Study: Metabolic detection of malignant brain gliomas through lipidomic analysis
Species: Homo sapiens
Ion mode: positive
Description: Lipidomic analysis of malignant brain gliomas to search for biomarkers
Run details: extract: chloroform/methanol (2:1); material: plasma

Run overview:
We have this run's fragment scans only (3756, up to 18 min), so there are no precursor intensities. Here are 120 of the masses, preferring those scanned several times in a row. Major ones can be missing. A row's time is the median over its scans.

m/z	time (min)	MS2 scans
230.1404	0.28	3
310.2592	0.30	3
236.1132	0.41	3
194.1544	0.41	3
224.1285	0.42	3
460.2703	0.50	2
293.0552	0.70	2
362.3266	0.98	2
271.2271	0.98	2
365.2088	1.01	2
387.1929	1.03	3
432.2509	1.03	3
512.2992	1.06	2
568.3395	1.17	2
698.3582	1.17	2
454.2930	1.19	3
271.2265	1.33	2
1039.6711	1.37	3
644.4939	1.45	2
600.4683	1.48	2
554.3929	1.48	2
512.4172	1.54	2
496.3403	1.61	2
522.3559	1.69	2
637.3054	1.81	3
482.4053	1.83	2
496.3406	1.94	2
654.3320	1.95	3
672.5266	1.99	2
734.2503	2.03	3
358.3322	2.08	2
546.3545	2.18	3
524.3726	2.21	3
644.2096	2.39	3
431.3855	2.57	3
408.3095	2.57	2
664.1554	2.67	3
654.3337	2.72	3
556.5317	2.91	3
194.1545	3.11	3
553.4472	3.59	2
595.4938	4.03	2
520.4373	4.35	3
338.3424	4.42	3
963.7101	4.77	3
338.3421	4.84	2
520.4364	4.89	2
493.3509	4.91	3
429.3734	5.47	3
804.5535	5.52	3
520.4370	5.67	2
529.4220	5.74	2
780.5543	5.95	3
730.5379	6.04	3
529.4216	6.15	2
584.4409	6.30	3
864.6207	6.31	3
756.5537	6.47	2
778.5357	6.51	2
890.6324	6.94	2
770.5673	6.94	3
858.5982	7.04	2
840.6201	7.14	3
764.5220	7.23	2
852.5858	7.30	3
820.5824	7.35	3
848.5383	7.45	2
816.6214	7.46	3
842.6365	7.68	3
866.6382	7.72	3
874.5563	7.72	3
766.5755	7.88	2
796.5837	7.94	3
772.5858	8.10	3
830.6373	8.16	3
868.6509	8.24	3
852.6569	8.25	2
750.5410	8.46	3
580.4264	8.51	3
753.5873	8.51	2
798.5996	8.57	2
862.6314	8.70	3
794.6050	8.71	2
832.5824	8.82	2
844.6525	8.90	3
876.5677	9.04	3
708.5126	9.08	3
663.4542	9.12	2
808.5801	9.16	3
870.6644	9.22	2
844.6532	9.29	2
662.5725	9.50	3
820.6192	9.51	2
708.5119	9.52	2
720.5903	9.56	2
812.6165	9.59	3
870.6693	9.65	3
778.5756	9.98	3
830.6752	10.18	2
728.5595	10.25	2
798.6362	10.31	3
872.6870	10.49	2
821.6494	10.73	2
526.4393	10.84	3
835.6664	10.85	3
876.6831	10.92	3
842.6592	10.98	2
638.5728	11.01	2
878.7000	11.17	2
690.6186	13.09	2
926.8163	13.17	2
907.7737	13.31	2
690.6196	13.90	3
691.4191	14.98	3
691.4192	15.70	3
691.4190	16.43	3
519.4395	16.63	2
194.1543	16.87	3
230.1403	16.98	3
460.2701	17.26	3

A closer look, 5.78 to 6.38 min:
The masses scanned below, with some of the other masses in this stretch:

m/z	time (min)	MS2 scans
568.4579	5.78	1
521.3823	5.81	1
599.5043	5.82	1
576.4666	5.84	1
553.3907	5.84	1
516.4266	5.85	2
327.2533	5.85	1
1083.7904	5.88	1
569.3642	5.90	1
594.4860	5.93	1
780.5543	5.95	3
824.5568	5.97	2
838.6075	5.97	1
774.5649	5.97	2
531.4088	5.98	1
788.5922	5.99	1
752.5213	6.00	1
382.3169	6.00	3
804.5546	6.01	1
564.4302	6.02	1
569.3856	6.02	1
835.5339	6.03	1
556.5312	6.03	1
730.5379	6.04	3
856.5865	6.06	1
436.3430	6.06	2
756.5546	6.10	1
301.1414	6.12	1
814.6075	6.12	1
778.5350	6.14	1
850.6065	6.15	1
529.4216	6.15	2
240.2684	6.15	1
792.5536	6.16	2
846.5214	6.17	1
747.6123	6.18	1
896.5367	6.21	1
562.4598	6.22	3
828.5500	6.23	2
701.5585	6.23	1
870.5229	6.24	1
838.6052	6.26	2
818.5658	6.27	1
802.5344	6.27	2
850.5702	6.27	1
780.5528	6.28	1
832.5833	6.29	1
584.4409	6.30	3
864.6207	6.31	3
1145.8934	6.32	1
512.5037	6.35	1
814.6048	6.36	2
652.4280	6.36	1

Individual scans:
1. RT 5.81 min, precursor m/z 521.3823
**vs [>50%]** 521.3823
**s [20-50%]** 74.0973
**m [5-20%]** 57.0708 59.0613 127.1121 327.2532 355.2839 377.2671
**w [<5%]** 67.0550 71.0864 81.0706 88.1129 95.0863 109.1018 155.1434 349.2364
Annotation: The ion is C29H54NaO6+. Class: Glycerolipids.
Peak assignments: 57.0708: C4H9+; 67.0550: C5H7+; 71.0864: C5H11+; 81.0706: C6H9+; 95.0863: C7H11+; 109.1018: C8H13+; 127.1121: C8H15O+; 155.1434: C10H19O+; 349.2364: C19H34NaO4+; 355.2839: C19H40NaO4+; 377.2671: C21H38NaO4+; 521.3823: C29H54NaO6+ precursor

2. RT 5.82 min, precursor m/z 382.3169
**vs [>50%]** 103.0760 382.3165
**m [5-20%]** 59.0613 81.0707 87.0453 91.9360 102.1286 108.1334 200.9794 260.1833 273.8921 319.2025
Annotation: Fragments with one fitting formula: 102.1286 C6H16N+, 87.0453 C4H7O2+, 81.0707 C6H9+, 59.0613 C2H7N2+. Formula candidates: C20H40N5O2+, score 0.15.

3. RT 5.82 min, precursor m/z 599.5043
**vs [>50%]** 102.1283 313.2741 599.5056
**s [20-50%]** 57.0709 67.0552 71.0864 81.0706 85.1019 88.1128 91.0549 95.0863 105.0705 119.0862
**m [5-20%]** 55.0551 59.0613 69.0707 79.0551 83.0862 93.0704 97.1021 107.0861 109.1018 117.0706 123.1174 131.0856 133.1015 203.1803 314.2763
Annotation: Best ion formula, uncertain: C39H67O4+.
Peak assignments: 55.0551: C4H7+; 57.0709: C4H9+; 67.0552: C5H7+; 69.0707: C5H9+; 71.0864: C5H11+; 79.0551: C6H7+; 81.0706: C6H9+; 83.0862: C6H11+; 85.1019: C6H13+; 91.0549: C7H7+; 93.0704: C7H9+; 95.0863: C7H11+; 97.1021: C7H13+; 105.0705: C8H9+; 107.0861: C8H11+; 109.1018: C8H13+; 117.0706: C9H9+; 119.0862: C9H11+; 123.1174: C9H15+; 131.0856: C10H11+; 133.1015: C10H13+; 203.1803: C15H23+; 313.2741: C19H37O3+; 599.5056: C39H67O4+ precursor

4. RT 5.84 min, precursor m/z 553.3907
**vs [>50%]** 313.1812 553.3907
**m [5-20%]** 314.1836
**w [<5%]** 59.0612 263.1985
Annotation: Ion C30H58NaO5S+, likely [M+Na]+ of C30H58O5S; structure open.
Peak assignments: 263.1985: C15H28NaO2+; 313.1812: C15H30NaO3S+; 553.3907: C30H58NaO5S+ precursor
Structure candidates for C30H58O5S [M+Na]+, most likely first: Didodecyl 3,3'-sulphinylbispropionate, CCCCCCCCCCCCOC(=O)CC[S+]([O-])CCC(=O)OCCCCCCCCCCCC 37%; none of these 63%

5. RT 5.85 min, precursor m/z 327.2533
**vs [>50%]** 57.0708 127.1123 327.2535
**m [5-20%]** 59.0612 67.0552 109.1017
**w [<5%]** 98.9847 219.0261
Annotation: Best ion formula, uncertain: C19H35O4+.
Peak assignments: 57.0708: C4H9+; 67.0552: C5H7+; 109.1017: C8H13+; 127.1123: C8H15O+; 327.2535: C19H35O4+ precursor

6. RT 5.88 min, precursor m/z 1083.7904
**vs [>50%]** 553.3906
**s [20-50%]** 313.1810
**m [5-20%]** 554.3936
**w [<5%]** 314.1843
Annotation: Elutes with scan 4, and the two masses fit one molecule, C30H58O5S, as [M+Na]+ there and [2M+Na]+ here. That would make the ion C60H116NaO10S2+.

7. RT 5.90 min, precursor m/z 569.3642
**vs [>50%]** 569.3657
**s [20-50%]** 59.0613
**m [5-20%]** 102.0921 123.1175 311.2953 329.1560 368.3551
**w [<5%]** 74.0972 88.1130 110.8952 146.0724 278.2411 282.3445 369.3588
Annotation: Appears at about the same time as scan 4, and the two masses fit one molecule, C30H58O5S, as [M+Na]+ there and [M+K]+ here. From this scan alone: Fragments with one fitting formula: 123.1175 C9H15+, 102.0921 C5H12NO+, 88.1130 C5H14N+, 74.0972 C4H12N+, 59.0613 C2H7N2+.

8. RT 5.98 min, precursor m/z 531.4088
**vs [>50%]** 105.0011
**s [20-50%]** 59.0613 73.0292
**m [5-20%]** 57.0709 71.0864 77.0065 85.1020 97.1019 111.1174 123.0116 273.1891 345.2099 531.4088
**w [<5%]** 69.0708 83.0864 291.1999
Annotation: [M+H]+ of C30H58O5S; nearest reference CCCCCCCCCCCCOC(=O)CCSCCC(=O)OCCCCCCC(O)CCCCC, or a close isomer. The spectrum does not place double bonds or branches.
Peak assignments: 71.0864: C5H11+; 73.0292: C3H5O2+; 77.0065: C2H5OS+; 83.0864: C6H11+; 85.1020: C6H13+; 97.1019: C7H13+; 105.0011: C3H5O2S+; 111.1174: C8H15+; 123.0116: C3H7O3S+; 273.1891: C15H29O2S+; 291.1999: C15H31O3S+; 345.2099: C18H33O4S+; 531.4088: C30H59O5S+ precursor

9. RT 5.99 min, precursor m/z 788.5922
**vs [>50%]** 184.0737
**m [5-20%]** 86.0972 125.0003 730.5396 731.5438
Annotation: Best ion formula, uncertain: C42H83N3O8P+.
Peak assignments: 86.0972: C5H12N+; 125.0003: C2H6O4P+; 730.5396: C40H77NO8P+

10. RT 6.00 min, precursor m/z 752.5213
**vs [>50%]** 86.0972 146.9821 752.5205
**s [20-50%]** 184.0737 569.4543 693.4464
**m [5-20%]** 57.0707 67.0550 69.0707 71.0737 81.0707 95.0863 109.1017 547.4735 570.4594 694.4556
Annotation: Ion C40H76NNaO8P+, likely [M+Na]+ of C40H76NO8P; structure open.
Peak assignments: 57.0707: C4H9+; 67.0550: C5H7+; 69.0707: C5H9+; 81.0707: C6H9+; 86.0972: C5H12N+; 95.0863: C7H11+; 109.1017: C8H13+; 146.9821: C2H5NaO4P+; 693.4464: C37H67NaO8P+; 752.5205: C40H76NNaO8P+ precursor

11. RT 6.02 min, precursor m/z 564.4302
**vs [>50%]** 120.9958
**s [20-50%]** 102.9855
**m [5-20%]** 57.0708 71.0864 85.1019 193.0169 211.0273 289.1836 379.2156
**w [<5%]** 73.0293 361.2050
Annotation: [M+NH4]+ of C30H58O6S; a weak lead is Propanoic acid, 3,3'-sulfonylbis-, didodecyl ester, CCCCCCCCCCCCOC(=O)CCS(=O)(=O)CCC(=O)OCCCCCCCCCCCC or something close to it.
Peak assignments: 57.0708: C4H9+; 71.0864: C5H11+; 73.0293: C3H5O2+; 85.1019: C6H13+; 102.9855: C3H3O2S+; 120.9958: C3H5O3S+; 289.1836: C15H29O3S+; 379.2156: C18H35O6S+

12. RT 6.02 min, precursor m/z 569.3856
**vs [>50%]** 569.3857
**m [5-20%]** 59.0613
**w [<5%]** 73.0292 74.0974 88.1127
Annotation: Appears at about the same time as scan 11, and the two masses fit one molecule, C30H58O6S, as [M+NH4]+ there and [M+Na]+ here. The ion is then C30H58NaO6S+.

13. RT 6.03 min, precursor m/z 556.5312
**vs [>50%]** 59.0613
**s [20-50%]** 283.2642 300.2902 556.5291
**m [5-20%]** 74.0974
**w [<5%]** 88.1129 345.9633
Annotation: Fragments with one fitting formula: 74.0974 C4H12N+, 59.0613 C2H7N2+.

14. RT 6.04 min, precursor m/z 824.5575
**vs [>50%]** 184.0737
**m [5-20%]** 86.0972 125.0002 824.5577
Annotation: Best ion formula, uncertain: C44H84KNO8P+. Another ion of the same compound would help confirm this.
Peak assignments: 86.0972: C5H12N+; 824.5577: C44H84KNO8P+ precursor

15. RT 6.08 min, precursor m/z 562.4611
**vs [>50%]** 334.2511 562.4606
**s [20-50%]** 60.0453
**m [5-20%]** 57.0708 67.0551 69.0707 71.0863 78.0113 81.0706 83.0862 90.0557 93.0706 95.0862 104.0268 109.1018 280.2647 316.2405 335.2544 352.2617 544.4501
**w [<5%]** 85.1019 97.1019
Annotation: Fragments with one fitting formula: 109.1018 C8H13+, 97.1019 C7H13+, 95.0862 C7H11+, 93.0706 C7H9+, 90.0557 C3H8NO2+, 85.1019 C6H13+, 83.0862 C6H11+, 81.0706 C6H9+, 71.0863 C5H11+, 69.0707 C5H9+, 67.0551 C5H7+, 60.0453 C2H6NO+, 57.0708 C4H9+. Formula candidates: C31H65NO5P+, score 0.19.

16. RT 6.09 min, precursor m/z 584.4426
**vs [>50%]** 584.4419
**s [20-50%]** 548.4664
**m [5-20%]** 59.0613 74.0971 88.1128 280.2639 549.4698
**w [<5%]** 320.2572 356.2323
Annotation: Precursor loses HCl to 548.4664. Fragments with one fitting formula: 88.1128 C5H14N+, 74.0971 C4H12N+, 59.0613 C2H7N2+.

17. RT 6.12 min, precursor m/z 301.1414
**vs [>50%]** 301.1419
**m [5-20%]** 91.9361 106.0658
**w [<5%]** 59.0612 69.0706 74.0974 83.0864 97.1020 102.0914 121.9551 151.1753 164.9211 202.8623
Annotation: Fragments with one fitting formula: 106.0658 C7H8N+, 97.1020 C7H13+, 83.0864 C6H11+, 74.0974 C4H12N+, 69.0706 C5H9+, 59.0612 C2H7N2+.

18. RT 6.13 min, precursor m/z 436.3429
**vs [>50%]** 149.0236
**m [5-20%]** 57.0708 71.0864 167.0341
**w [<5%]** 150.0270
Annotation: Ion C26H46NO4+, likely [M+NH4]+ of C26H42O4; structure open.
Peak assignments: 57.0708: C4H9+; 71.0864: C5H11+; 149.0236: C8H5O3+; 167.0341: C8H7O4+
Structure candidates for C26H42O4 [M+NH4]+, most likely first: Dinonyl phthalate, CCCCCCCCCOC(=O)c1ccccc1C(=O)OCCCCCCCCC 11%; Octyl decyl phthalate, CCCCCCCCCCOC(=O)c1ccccc1C(=O)OCCCCCCCC 5%; 1-O-heptyl 2-O-undecyl benzene-1,2-dicarboxylate, CCCCCCCCCCCOC(=O)c1ccccc1C(=O)OCCCCCCC 4%; bis(2-ethylheptyl) benzene-1,2-dicarboxylate, CCCCCC(CC)COC(=O)c1ccccc1C(=O)OCC(CC)CCCCC 3%; none of these 77%

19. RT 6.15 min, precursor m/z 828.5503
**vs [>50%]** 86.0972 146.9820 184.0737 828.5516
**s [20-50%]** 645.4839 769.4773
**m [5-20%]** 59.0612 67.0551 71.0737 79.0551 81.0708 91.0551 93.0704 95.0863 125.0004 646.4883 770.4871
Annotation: Ion C46H80NNaO8P+, likely [M+Na]+ of C46H80NO8P; structure open.
Peak assignments: 67.0551: C5H7+; 79.0551: C6H7+; 81.0708: C6H9+; 86.0972: C5H12N+; 91.0551: C7H7+; 93.0704: C7H9+; 95.0863: C7H11+; 146.9820: C2H5NaO4P+; 769.4773: C43H71NaO8P+; 828.5516: C46H80NNaO8P+ precursor

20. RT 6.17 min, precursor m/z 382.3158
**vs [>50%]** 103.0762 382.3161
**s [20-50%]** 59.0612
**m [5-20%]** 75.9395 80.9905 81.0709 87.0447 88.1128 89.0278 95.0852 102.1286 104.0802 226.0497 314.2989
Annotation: Fragments with one fitting formula: 103.0762 C5H11O2+, 102.1286 C6H16N+, 95.0852 C7H11+, 88.1128 C5H14N+, 87.0447 C4H7O2+, 81.0709 C6H9+, 59.0612 C2H7N2+.

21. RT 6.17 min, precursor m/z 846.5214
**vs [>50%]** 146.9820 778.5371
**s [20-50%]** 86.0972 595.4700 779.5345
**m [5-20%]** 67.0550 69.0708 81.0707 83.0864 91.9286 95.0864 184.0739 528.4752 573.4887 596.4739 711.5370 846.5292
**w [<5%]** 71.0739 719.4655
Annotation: Fragments with one fitting formula: 95.0864 C7H11+, 86.0972 C5H12N+, 83.0864 C6H11+, 81.0707 C6H9+, 69.0708 C5H9+, 67.0550 C5H7+.

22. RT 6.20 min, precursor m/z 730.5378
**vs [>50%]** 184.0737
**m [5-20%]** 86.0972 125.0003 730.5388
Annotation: This mass peaks at the same time as that of scan 10, and together they fit one molecule, C40H76NO8P, as [M+Na]+ there and [M+H]+ here. Fragments are those of a phosphatidylcholine. Mass fits PC 32:2, C40H76NO8P, as [M+H]+. Sum composition; the individual chains are not resolved.
Peak assignments: 86.0972: C5H12N+; 125.0003: C2H6O4P+; 184.0737: C5H15NO4P+; 730.5388: C40H77NO8P+ precursor

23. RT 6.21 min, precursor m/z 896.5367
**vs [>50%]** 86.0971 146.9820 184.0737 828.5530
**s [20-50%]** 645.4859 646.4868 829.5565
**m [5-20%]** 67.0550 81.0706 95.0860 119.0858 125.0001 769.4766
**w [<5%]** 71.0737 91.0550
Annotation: Fragments with one fitting formula: 119.0858 C9H11+, 95.0860 C7H11+, 86.0971 C5H12N+, 81.0706 C6H9+, 67.0550 C5H7+.

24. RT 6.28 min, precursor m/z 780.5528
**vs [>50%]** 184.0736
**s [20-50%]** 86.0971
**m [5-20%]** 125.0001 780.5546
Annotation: Level 3: PC 36:5 | C44H78NO8P | [M+H]+.
Peak assignments: 86.0971: C5H12N+; 125.0001: C2H6O4P+; 184.0736: C5H15NO4P+; 780.5546: C44H79NO8P+ precursor

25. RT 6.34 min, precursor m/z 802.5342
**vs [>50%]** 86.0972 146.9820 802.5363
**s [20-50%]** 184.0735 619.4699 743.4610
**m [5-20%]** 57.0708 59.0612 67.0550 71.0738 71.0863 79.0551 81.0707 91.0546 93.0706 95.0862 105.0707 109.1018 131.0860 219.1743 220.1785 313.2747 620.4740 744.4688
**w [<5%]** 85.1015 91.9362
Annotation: Elutes with scan 24, and the two masses fit one molecule, C44H78NO8P, as [M+H]+ there and [M+Na]+ here. The ion is then C44H78NNaO8P+.
Peak assignments: 57.0708: C4H9+; 67.0550: C5H7+; 71.0863: C5H11+; 79.0551: C6H7+; 81.0707: C6H9+; 85.1015: C6H13+; 86.0972: C5H12N+; 91.0546: C7H7+; 93.0706: C7H9+; 95.0862: C7H11+; 105.0707: C8H9+; 109.1018: C8H13+; 131.0860: C10H11+; 146.9820: C2H5NaO4P+; 313.2747: C19H37O3+; 802.5363: C44H78NNaO8P+ precursor

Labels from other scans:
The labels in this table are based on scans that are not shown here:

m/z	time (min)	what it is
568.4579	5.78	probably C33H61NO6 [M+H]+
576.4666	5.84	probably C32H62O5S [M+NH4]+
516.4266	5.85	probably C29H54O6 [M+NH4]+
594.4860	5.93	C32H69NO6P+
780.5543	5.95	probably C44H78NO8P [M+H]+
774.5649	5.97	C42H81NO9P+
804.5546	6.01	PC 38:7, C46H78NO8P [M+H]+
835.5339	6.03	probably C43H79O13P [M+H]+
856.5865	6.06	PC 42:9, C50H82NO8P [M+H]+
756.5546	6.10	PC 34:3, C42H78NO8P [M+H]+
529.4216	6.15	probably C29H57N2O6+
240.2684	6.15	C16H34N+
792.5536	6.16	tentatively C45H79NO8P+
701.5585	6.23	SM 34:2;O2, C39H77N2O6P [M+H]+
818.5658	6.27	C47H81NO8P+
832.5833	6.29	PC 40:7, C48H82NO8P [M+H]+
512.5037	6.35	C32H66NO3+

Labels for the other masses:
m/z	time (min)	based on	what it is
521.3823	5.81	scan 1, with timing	probably [M+Na]+ of the molecule that gives 516.4266 (C29H54O6)
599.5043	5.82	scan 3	tentatively C39H67O4+
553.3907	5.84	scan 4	probably C30H58O5S [M+Na]+
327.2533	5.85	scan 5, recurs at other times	tentatively C19H35O4+ (perhaps background, or a peak's tail)
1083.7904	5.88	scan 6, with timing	probably [2M+Na]+ of the molecule that gives 553.3907 (C30H58O5S)
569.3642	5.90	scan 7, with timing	probably [M+K]+ of the molecule that gives 531.4088 (tentatively CCCCCCCCCCCCOC(=O)CCSCCC(=O)OCCCCCCC(O)CCCCC or an isomer), usually a lab contaminant
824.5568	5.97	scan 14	tentatively C44H84KNO8P+
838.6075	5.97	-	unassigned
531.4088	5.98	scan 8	tentatively CCCCCCCCCCCCOC(=O)CCSCCC(=O)OCCCCCCC(O)CCCCC or an isomer, C30H58O5S [M+H]+, usually a lab contaminant
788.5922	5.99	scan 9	tentatively C42H83N3O8P+
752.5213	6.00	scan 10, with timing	probably [M+Na]+ of the molecule that gives 730.5379 (PC 32:2)
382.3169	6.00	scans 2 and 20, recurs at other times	unassigned (perhaps background, or a peak's tail)
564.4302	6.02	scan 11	tentatively Propanoic acid, 3,3'-sulfonylbis-, didodecyl ester or an isomer, C30H58O6S [M+NH4]+, usually a lab contaminant
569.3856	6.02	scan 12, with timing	probably [M+Na]+ of the molecule that gives 564.4302 (C30H58O6S), usually a lab contaminant
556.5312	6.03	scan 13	unassigned
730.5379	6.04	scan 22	PC 32:2, C40H76NO8P [M+H]+
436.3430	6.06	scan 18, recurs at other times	probably C26H42O4 [M+NH4]+ (perhaps background, or a peak's tail)
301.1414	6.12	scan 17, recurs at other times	unassigned (perhaps background, or a peak's tail)
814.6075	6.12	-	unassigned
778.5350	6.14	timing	probably [M+Na]+ of the molecule that gives 756.5546 (PC 34:3)
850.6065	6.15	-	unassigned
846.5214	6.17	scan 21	unassigned
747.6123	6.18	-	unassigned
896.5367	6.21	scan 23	unassigned
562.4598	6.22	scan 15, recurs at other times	unassigned (perhaps background, or a peak's tail)
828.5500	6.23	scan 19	probably C46H80NO8P [M+Na]+
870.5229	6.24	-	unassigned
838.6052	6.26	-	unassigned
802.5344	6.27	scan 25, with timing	probably [M+Na]+ of the molecule that gives 780.5528 (PC 36:5)
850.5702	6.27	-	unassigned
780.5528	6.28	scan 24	PC 36:5, C44H78NO8P [M+H]+
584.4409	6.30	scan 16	unassigned
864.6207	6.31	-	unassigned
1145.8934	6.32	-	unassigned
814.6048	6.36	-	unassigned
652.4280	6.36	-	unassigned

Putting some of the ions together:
- At 5.84 min, 2 masses probably come from one molecule, C30H58O5S: 553.3907 [M+Na]+ and 1083.7904 [2M+Na]+.
- At 5.85 min, 2 masses probably come from one molecule, C29H54O6: 516.4266 [M+NH4]+ and 521.3823 [M+Na]+.
- At 5.98 min, 2 masses probably come from one molecule, tentatively CCCCCCCCCCCCOC(=O)CCSCCC(=O)OCCCCCCC(O)CCCCC or an isomer (C30H58O5S), usually a lab contaminant: 531.4088 [M+H]+ and 569.3642 [M+K]+.
- At 6.02 min, 2 masses probably come from one molecule, tentatively Propanoic acid, 3,3'-sulfonylbis-, didodecyl ester or an isomer (C30H58O6S), usually a lab contaminant: 564.4302 [M+NH4]+ and 569.3856 [M+Na]+.
- At 6.04 min, 2 masses probably come from one molecule, PC 32:2 (C40H76NO8P): 730.5379 [M+H]+ and 752.5213 [M+Na]+.
- At 6.10 min, 2 masses probably come from one molecule, PC 34:3 (C42H78NO8P): 756.5546 [M+H]+ and 778.5350 [M+Na]+.
- At 6.28 min, 2 masses probably come from one molecule, PC 36:5 (C44H78NO8P): 780.5528 [M+H]+ and 802.5344 [M+Na]+.